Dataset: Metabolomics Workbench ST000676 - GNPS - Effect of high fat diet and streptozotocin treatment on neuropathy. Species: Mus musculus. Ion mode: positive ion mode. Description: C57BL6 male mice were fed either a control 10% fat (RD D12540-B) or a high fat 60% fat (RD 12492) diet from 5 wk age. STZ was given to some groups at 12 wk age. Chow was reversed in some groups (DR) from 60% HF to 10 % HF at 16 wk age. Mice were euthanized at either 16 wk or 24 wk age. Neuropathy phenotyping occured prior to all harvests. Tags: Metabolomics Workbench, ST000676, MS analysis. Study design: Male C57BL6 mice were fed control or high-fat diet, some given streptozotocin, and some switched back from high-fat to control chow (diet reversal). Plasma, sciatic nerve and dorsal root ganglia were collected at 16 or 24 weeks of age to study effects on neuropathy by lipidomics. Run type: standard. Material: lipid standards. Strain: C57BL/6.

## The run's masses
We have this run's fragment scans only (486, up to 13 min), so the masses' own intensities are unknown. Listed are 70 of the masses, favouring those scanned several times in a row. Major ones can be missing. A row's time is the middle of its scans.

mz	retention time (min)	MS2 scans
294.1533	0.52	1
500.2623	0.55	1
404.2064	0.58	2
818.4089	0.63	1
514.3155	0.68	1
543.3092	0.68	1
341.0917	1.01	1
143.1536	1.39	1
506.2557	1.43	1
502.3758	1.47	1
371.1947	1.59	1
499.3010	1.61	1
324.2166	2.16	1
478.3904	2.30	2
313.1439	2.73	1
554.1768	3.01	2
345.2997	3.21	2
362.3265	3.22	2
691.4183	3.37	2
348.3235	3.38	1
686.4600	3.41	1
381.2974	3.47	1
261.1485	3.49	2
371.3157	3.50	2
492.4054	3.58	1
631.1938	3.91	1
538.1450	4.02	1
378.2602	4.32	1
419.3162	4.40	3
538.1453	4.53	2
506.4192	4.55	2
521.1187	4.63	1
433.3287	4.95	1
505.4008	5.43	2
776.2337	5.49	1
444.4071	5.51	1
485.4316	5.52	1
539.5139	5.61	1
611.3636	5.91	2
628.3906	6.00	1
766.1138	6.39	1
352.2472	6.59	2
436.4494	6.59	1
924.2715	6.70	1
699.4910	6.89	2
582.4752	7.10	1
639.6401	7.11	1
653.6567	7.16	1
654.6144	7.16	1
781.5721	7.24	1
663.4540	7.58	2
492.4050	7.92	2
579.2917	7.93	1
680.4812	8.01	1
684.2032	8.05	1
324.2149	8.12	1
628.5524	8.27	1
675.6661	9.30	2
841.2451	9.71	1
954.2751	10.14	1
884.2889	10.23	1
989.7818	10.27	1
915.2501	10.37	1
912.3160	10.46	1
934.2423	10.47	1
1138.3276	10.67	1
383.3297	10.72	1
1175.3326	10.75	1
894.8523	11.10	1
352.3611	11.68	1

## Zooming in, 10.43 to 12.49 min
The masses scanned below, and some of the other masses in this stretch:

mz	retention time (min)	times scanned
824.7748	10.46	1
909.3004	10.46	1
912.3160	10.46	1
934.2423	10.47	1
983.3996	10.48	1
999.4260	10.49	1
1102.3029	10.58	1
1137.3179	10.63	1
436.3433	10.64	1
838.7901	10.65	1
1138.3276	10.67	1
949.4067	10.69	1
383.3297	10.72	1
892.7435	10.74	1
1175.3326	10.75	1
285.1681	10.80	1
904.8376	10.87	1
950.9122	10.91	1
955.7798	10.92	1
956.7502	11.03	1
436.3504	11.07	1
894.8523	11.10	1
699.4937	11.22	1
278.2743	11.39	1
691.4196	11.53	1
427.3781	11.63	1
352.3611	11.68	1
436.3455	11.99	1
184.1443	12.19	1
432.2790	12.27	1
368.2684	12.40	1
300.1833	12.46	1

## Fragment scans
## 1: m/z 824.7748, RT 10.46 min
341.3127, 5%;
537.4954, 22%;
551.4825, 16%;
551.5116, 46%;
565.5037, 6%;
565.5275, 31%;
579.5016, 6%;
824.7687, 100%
Ion formula probably C51H102NO6+.

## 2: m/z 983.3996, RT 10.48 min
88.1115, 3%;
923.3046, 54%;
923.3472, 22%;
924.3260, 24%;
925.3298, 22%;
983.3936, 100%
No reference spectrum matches. No formula scored well. Neutral losses: C3H9N to 924.3260. Small ions: 88.1115 C5H14N+.

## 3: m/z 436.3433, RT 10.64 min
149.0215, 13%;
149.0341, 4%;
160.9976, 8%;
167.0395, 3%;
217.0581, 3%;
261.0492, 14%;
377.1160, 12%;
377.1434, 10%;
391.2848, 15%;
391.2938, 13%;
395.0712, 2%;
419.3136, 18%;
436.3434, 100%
Ion formula C26H46NO4+; adduct and structure open. This scan alone may not settle the call.

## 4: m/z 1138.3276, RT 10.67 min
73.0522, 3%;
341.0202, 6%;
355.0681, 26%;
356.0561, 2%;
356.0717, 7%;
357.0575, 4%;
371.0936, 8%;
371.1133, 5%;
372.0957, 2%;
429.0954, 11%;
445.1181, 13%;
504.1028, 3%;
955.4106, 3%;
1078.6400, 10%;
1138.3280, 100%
Likely siloxane background ion.

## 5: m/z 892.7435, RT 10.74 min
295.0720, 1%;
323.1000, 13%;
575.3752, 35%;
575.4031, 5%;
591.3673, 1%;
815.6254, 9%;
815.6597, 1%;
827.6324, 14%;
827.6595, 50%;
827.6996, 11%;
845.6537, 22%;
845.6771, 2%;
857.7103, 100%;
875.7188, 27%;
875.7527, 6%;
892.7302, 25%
Ion formula probably C55H99NNaO6+. Another ion of the same compound would help confirm this.

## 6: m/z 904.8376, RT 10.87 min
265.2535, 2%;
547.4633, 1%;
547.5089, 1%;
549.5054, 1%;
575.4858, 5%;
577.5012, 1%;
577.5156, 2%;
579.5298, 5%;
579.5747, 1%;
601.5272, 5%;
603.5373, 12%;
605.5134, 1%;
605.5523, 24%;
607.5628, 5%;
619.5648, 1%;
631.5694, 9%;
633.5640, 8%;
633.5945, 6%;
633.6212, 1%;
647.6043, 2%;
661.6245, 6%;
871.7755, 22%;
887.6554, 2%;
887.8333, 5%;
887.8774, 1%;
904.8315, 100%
Ion formula probably C57H110NO6+.
Fragment ions:
904.8315 C57H110NO6+ (precursor)
647.6043 C42H79O4+
633.6212 C42H81O3+
631.5694 C41H75O4+
619.5648 C40H75O4+
607.5628 C39H75O4+
605.5523 C39H73O4+
605.5134 C38H69O5+
603.5373 C39H71O4+
579.5298 C37H71O4+
577.5156 C37H69O4+
265.2535 C18H33O+

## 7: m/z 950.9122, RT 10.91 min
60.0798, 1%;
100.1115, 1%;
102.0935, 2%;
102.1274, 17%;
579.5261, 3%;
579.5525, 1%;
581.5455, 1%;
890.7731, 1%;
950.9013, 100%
Ion formula probably C60H120NO6+.
Fragment ions:
950.9013 C60H120NO6+ (precursor)
581.5455 C37H73O4+

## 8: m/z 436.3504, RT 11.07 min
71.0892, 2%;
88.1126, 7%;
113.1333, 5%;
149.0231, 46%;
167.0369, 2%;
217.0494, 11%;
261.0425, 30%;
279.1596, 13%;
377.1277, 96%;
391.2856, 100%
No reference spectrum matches. No formula scored well. Small ions: 113.1333 C8H17+, 88.1126 C5H14N+.

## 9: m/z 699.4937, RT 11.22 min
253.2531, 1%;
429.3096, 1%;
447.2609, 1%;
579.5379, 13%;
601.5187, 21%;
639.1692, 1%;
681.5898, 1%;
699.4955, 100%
Tentatively the lipid PA 34:0 (C37H73O8P, [M+Na]+).
Fragment ions:
699.4955 C37H73NaO8P+ (precursor)
601.5187 C37H70NaO4+ (H3PO4 lost)
579.5379 C35H72NaO4+

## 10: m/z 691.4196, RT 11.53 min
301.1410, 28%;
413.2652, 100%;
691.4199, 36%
Ion formula C40H60NaO8+; adduct and structure open. This scan alone may not settle the call.

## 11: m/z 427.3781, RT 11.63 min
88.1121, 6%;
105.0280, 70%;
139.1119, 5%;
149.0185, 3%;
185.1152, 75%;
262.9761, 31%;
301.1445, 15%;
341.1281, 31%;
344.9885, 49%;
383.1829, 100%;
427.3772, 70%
Ion formula C26H51O4+; adduct and structure open.

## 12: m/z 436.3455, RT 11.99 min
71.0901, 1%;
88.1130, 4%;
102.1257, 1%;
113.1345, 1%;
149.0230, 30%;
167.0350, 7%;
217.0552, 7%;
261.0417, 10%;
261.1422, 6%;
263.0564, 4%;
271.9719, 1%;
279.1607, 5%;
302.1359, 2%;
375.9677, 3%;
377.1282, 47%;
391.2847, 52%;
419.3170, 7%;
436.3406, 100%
Likely formula C26H42O4 ([M+NH4]+, ion C26H46NO4+). Likely class: Benzene and substituted derivatives. This scan alone may not settle the call.
Fragment ions:
436.3406 C26H46NO4+ (precursor)
419.3170 C26H43O4+ (NH3 lost)
391.2847 C24H39O4+ (C2H7N lost)
279.1607 C16H23O4+
167.0350 C8H7O4+
149.0230 C8H5O3+

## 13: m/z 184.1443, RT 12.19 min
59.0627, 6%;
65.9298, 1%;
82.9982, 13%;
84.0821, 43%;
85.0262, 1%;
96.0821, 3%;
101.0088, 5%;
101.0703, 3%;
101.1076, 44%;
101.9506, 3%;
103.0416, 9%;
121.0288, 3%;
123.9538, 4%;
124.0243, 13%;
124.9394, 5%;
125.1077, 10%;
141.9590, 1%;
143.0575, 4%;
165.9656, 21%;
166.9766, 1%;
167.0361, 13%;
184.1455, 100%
Ion formula probably C9H18N3O+. The call may need more than this one scan.
Fragment ions:
184.1455 C9H18N3O+ (precursor)
125.1077 C7H13N2+ (C2H5NO lost)
101.1076 C5H13N2+ (C4H5NO lost)
101.0703 C4H9N2O+ (C5H9N lost)
96.0821 C6H10N+ (C3H8N2O lost)
84.0821 C5H10N+

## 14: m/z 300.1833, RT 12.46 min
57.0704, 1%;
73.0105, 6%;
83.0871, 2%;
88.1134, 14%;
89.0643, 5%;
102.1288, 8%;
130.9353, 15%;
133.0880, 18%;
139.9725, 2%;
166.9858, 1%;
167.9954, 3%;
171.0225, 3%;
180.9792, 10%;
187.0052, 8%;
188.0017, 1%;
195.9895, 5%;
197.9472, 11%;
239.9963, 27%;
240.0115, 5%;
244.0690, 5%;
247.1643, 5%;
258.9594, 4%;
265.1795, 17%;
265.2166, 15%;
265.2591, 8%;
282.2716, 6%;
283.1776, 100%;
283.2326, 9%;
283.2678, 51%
Ion formula probably C15H26NO5+. This scan alone may not settle the call.

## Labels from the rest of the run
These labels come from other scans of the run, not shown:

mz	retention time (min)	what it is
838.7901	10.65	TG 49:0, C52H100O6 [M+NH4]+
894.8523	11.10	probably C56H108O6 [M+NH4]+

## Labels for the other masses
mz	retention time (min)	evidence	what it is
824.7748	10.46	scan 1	tentatively C51H102NO6+
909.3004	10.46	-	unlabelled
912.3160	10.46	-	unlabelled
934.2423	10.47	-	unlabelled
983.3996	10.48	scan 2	unlabelled
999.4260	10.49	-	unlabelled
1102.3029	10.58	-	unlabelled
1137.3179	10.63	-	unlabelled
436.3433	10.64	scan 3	probably C26H46NO4+
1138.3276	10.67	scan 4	probably a siloxane background ion
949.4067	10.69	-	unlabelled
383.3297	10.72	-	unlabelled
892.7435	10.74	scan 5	tentatively C55H99NNaO6+
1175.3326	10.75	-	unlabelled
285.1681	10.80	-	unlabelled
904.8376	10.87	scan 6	tentatively C57H110NO6+
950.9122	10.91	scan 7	tentatively C60H120NO6+
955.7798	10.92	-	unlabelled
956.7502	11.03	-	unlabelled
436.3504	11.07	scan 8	unlabelled
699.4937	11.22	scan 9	tentatively PA 34:0, C37H73O8P [M+Na]+
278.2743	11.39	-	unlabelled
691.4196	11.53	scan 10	probably C40H60NaO8+
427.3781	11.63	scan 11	probably C26H51O4+
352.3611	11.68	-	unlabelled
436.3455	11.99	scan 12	probably C26H42O4 [M+NH4]+
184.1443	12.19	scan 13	tentatively C9H18N3O+
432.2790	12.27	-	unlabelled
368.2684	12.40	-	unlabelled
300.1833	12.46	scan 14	tentatively C15H26NO5+